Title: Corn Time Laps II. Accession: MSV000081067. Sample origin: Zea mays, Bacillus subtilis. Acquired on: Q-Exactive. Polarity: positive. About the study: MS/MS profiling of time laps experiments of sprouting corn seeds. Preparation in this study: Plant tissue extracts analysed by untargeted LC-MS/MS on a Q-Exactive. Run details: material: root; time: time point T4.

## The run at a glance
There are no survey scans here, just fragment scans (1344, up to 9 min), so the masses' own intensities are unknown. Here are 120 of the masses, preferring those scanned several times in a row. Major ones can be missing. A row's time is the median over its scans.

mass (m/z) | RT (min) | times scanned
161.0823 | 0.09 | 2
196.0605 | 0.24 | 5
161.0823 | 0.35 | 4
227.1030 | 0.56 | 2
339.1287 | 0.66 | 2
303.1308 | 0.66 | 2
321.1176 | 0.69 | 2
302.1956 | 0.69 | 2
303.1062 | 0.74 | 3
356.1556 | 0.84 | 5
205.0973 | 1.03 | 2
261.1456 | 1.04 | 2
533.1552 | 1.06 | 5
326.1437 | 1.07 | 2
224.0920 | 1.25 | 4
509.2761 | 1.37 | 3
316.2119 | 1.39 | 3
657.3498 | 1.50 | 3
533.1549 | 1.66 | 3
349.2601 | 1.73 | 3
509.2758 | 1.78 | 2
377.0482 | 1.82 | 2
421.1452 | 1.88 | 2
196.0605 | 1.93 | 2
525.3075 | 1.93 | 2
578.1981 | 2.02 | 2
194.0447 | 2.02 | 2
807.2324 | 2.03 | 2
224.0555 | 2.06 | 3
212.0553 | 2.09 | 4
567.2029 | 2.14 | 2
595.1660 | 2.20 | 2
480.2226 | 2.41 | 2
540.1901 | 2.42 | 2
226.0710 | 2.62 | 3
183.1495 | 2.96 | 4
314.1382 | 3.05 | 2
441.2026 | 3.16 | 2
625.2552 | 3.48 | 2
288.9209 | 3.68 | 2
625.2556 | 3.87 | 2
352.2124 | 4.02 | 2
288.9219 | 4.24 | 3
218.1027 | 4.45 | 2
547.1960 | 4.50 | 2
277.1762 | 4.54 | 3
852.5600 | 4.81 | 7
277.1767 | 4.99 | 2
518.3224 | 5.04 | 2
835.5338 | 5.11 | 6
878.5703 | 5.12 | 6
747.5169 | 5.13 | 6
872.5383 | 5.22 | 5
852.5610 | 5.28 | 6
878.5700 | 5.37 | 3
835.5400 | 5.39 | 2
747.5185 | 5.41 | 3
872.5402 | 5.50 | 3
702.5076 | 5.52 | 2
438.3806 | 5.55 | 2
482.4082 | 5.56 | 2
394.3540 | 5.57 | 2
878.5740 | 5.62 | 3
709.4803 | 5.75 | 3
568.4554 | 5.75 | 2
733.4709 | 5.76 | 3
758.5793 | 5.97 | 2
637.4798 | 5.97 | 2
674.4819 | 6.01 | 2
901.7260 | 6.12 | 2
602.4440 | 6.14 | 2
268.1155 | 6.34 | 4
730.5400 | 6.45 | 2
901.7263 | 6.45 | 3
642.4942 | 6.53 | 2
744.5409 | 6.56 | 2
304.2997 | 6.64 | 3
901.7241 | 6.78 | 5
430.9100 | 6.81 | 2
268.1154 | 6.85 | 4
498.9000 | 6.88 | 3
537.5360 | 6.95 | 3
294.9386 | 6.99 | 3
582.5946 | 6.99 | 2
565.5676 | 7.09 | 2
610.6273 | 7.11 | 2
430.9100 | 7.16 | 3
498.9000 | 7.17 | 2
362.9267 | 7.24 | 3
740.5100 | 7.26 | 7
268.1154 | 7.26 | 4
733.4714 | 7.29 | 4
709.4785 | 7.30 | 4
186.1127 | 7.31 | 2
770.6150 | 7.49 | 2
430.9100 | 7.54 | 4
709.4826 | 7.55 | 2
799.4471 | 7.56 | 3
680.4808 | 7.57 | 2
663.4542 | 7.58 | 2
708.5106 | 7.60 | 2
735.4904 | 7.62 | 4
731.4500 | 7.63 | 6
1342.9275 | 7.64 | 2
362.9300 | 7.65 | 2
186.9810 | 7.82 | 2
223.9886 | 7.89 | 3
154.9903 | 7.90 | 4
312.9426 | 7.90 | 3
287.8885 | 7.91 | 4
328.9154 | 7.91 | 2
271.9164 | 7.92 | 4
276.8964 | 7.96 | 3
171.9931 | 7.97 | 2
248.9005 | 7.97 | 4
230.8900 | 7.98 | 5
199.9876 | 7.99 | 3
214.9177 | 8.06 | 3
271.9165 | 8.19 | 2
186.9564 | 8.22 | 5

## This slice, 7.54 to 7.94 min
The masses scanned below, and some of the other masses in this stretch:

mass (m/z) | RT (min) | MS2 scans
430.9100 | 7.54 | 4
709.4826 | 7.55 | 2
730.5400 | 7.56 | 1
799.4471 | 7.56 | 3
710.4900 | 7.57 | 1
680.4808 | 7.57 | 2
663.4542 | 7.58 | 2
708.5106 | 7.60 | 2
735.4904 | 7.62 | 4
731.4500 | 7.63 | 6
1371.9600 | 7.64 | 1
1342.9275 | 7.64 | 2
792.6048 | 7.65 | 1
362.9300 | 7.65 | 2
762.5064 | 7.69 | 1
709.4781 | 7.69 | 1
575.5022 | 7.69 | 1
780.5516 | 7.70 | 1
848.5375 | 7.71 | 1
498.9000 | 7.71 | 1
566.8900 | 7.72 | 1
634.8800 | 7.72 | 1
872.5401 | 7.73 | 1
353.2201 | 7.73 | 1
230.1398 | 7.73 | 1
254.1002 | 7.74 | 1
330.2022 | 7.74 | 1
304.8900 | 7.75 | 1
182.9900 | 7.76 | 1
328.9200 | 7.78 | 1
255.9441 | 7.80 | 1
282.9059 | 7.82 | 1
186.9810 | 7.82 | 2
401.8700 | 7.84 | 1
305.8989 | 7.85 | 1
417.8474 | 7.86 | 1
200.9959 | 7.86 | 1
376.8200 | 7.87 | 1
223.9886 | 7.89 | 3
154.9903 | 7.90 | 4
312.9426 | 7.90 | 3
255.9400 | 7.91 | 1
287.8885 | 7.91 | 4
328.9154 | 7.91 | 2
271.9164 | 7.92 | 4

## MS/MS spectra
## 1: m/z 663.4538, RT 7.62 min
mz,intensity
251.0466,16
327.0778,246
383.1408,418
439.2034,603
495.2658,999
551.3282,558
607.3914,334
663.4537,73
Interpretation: Peaks explained: 607.3914 C38H56O4P+, 551.3282 C34H48O4P+, 495.2658 C30H40O4P+, 439.2034 C26H32O4P+, 383.1408 C22H24O4P+. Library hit: Tris(2,4-di-tert-butylphenyl)phosphate; C42H63O4P; [M+H]+; CC(C)(C)c1ccc(OP(=O)(Oc2ccc(C(C)(C)C)cc2C(C)(C)C)Oc2ccc(C(C)(C)C)cc2C(C)(C)C)c(C(C)(C)C)c1. Isomers are not excluded.

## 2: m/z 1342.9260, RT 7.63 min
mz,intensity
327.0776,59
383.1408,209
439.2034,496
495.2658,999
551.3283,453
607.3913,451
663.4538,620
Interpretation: Appears at about the same time as scan 1, and together they fit one molecule, C42H63O4P, as [M+H]+ there and [2M+NH4]+ here. Tentatively Tris(2,4-di-tert-butylphenyl)phosphate, CC(C)(C)c1ccc(OP(=O)(Oc2ccc(C(C)(C)C)cc2C(C)(C)C)Oc2ccc(C(C)(C)C)cc2C(C)(C)C)c(C(C)(C)C)c1 (C42H63O4P, [2M+NH4]+). This ion alone may not settle the call. (p = 0.63)

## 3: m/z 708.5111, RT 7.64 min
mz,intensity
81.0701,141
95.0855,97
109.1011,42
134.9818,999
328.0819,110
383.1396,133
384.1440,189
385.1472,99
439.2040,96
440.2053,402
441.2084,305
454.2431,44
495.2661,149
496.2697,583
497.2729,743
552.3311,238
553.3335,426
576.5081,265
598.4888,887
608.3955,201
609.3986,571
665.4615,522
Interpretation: Fragments with one fitting formula: 95.0855 C7H11+, 81.0701 C6H9+. No confident formula. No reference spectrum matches.

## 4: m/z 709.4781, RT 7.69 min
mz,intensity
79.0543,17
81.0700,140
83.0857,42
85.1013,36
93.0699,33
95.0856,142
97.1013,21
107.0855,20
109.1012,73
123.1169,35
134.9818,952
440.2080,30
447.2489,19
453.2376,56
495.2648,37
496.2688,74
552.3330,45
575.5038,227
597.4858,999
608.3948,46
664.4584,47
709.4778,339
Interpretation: Fragments: 134.9818 CH5NaO4P+, 109.1012 C8H13+, 95.0856 C7H11+, 81.0700 C6H9+. Likely formula C38H71O8P ([M+Na]+, ion C38H71NaO8P+). (p = 0.98) Likely class: Glycerophospholipids.

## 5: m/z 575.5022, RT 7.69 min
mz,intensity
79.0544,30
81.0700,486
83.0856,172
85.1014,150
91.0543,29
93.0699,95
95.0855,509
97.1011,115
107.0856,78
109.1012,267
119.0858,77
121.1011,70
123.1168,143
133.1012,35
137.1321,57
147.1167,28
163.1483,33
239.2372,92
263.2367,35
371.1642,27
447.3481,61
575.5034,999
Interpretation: Likely formula C37H68O5 ([M+H-H2O]+, ion C37H67O4+). (p = 0.85) Likely class: Glycerolipids. A better scan would help confirm this.

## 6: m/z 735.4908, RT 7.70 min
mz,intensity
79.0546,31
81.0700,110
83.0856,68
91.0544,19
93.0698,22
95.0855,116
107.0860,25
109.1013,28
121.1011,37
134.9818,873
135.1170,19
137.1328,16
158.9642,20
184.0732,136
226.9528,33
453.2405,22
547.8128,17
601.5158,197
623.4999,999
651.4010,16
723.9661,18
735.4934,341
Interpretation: Fragments with one fitting formula: 95.0855 C7H11+, 83.0856 C6H11+, 81.0700 C6H9+. No confident formula. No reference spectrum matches.

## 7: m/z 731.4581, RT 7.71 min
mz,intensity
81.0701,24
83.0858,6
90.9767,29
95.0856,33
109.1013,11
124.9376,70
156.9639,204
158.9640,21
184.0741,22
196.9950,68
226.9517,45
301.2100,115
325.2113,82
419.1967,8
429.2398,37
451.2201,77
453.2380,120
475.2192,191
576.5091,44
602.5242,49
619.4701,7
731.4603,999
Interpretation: Best ion formula, uncertain: C40H69NaO8P+. A better scan would help confirm this.

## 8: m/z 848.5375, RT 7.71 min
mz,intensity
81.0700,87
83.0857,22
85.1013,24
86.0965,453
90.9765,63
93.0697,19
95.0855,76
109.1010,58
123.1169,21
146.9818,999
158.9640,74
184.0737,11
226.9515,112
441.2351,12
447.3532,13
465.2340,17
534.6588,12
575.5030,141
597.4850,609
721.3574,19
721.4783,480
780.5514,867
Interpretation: Fragments with one fitting formula: 109.1010 C8H13+, 95.0855 C7H11+, 86.0965 C5H12N+, 81.0700 C6H9+. No confident formula. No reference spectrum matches.

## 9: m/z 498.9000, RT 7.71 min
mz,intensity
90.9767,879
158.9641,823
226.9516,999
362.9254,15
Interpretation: Likely salt cluster ion. (p = 0.96)

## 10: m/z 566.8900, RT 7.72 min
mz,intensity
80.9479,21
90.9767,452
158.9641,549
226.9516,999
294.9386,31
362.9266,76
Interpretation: Likely salt cluster ion. (p = 0.80)

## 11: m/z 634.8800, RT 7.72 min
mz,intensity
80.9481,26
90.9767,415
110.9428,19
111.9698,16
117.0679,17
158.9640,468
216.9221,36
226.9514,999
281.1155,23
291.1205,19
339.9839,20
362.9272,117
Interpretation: Likely salt cluster ion. (p = 0.80)

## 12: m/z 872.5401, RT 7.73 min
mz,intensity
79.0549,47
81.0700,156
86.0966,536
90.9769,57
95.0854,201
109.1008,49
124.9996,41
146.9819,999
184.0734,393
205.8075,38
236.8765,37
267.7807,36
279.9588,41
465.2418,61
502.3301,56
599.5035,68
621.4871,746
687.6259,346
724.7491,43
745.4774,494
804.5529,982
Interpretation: Fragments with one fitting formula: 95.0854 C7H11+, 86.0966 C5H12N+, 81.0700 C6H9+. No confident formula. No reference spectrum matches.

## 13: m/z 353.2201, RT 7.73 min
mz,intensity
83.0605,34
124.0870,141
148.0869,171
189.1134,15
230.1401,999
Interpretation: Fragments with one fitting formula: 148.0869 C8H10N3+, 124.0870 C6H10N3+. No confident formula. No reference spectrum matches.

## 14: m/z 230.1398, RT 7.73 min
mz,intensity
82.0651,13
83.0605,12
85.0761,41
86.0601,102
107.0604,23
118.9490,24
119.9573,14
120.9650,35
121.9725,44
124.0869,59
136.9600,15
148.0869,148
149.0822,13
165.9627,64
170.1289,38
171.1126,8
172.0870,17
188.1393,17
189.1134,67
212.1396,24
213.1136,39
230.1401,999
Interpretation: Losses from the precursor: NH3 to 213.1136. Peaks explained: 189.1134 C10H13N4+, 148.0869 C8H10N3+, 124.0869 C6H10N3+. Best ion formula, uncertain: C12H16N5+. (p = 0.52)

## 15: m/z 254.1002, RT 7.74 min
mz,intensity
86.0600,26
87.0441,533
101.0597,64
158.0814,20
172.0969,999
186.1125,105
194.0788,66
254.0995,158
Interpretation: Assigned ions: 186.1125 C9H16NO3+, 172.0969 C8H14NO3+, 87.0441 C4H7O2+. Tentatively 2-[acetyl(2-acetyloxyethyl)amino]ethyl acetate, CC(=O)OCCN(CCOC(C)=O)C(C)=O (C10H17NO5, [M+Na]+). (p = 0.65).
Possible structures for C10H17NO5 [M+Na]+ (probability):
0.65 2-[acetyl(2-acetyloxyethyl)amino]ethyl acetate, CC(=O)OCCN(CCOC(C)=O)C(C)=O
0.35 other

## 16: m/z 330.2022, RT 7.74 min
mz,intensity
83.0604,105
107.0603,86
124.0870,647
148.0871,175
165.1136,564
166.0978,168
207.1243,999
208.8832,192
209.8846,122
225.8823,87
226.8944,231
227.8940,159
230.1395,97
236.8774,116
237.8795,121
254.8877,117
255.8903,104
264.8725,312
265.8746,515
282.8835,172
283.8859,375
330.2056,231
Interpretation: Fragments with one fitting formula: 124.0870 C6H10N3+, 107.0603 C6H7N2+, 83.0604 C4H7N2+. No confident formula. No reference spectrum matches.

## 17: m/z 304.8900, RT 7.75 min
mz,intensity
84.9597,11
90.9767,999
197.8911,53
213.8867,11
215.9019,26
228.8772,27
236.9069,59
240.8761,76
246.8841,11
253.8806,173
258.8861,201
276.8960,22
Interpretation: Likely inorganic or metal-containing ion. (p = 0.80)

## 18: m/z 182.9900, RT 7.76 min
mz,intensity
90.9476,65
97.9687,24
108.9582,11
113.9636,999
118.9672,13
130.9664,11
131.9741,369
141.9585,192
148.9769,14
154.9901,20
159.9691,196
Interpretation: Likely inorganic or metal-containing ion. (p = 0.80)

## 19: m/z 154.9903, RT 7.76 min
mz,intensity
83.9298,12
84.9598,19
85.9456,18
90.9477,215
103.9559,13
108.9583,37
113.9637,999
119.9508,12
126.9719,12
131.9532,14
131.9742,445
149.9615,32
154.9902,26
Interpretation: Likely inorganic or metal-containing ion. (p = 0.80)

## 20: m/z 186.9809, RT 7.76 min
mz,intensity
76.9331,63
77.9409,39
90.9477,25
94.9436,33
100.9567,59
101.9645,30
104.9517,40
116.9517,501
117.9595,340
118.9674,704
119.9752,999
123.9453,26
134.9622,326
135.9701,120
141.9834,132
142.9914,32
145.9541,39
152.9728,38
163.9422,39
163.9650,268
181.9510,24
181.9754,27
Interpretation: Likely inorganic or metal-containing ion. (p = 0.80)

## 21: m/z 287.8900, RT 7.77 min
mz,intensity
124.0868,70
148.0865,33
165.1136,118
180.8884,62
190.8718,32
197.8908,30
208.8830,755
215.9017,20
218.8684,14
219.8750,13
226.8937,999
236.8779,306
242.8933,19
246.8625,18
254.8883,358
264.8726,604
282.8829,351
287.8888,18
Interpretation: Likely inorganic or metal-containing ion. (p = 0.80)

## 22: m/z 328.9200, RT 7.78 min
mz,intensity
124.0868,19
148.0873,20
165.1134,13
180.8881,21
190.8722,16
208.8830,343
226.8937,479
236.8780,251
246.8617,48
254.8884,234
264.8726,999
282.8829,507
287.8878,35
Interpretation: Likely inorganic or metal-containing ion. (p = 0.80)

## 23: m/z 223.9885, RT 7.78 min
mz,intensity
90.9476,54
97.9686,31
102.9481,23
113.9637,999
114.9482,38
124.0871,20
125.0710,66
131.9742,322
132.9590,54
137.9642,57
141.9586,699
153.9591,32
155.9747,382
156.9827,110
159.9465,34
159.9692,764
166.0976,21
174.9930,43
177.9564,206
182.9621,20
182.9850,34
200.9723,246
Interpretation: Likely inorganic or metal-containing ion. (p = 0.80)

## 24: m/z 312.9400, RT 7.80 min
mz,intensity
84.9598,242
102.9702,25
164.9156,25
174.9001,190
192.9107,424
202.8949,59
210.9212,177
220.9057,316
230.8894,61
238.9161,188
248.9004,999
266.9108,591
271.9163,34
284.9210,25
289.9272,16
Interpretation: Likely inorganic or metal-containing ion. (p = 0.80)

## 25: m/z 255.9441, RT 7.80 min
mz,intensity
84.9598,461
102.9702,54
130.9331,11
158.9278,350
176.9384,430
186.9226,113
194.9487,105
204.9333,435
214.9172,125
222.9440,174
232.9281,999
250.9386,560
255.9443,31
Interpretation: Likely inorganic or metal-containing ion. (p = 0.80)

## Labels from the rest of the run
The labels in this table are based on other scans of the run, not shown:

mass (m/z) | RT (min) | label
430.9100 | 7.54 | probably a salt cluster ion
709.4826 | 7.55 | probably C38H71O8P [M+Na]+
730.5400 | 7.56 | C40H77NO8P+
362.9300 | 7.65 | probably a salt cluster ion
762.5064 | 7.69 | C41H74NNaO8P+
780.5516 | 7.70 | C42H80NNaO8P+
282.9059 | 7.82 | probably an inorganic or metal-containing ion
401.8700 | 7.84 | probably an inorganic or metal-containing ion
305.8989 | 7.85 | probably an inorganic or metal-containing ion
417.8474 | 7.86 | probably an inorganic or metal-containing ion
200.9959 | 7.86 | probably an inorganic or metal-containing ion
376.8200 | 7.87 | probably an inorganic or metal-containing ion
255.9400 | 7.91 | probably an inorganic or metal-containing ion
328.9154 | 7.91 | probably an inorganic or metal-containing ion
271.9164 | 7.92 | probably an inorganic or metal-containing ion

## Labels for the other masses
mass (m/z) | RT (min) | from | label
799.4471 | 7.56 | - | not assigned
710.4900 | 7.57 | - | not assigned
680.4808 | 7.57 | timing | probably [M+NH4]+ of the molecule that gives 663.4542 (putatively Tris(2,4-di-tert-butylphenyl)phosphate), usually a lab contaminant
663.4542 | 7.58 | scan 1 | putatively Tris(2,4-di-tert-butylphenyl)phosphate, C42H63O4P [M+H]+, usually a lab contaminant
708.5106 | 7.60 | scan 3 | not assigned
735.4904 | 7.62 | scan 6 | not assigned
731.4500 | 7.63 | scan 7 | tentatively C40H69NaO8P+
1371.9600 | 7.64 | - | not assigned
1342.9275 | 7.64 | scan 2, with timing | probably [2M+NH4]+ of the molecule that gives 663.4542 (putatively Tris(2,4-di-tert-butylphenyl)phosphate), usually a lab contaminant
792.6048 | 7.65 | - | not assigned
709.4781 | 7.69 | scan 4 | probably C38H71O8P [M+Na]+
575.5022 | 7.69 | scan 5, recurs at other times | probably C37H68O5 [M+H-H2O]+ (perhaps background, or a peak's tail)
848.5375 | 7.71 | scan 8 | not assigned
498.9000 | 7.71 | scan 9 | probably a salt cluster ion
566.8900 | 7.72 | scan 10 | probably a salt cluster ion
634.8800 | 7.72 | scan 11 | probably a salt cluster ion
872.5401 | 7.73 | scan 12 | not assigned
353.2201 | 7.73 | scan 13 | not assigned
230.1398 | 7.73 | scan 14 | tentatively C12H16N5+
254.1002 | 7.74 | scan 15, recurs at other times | tentatively 2-[acetyl(2-acetyloxyethyl)amino]ethyl acetate, C10H17NO5 [M+Na]+, usually a lab contaminant (perhaps background, or a peak's tail)
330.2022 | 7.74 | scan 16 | not assigned
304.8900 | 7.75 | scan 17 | probably an inorganic or metal-containing ion
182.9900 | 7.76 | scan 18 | probably an inorganic or metal-containing ion
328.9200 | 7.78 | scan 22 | probably an inorganic or metal-containing ion
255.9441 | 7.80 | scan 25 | probably an inorganic or metal-containing ion
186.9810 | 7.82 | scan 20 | probably an inorganic or metal-containing ion
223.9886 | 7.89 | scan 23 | probably an inorganic or metal-containing ion
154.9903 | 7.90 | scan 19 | probably an inorganic or metal-containing ion
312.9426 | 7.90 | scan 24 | probably an inorganic or metal-containing ion
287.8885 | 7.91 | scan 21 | probably an inorganic or metal-containing ion

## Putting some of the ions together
- At 7.58 min, 3 masses probably come from one molecule, putatively Tris(2,4-di-tert-butylphenyl)phosphate (C42H63O4P), usually a lab contaminant: 663.4542 [M+H]+, 680.4808 [M+NH4]+ and 1342.9275 [2M+NH4]+.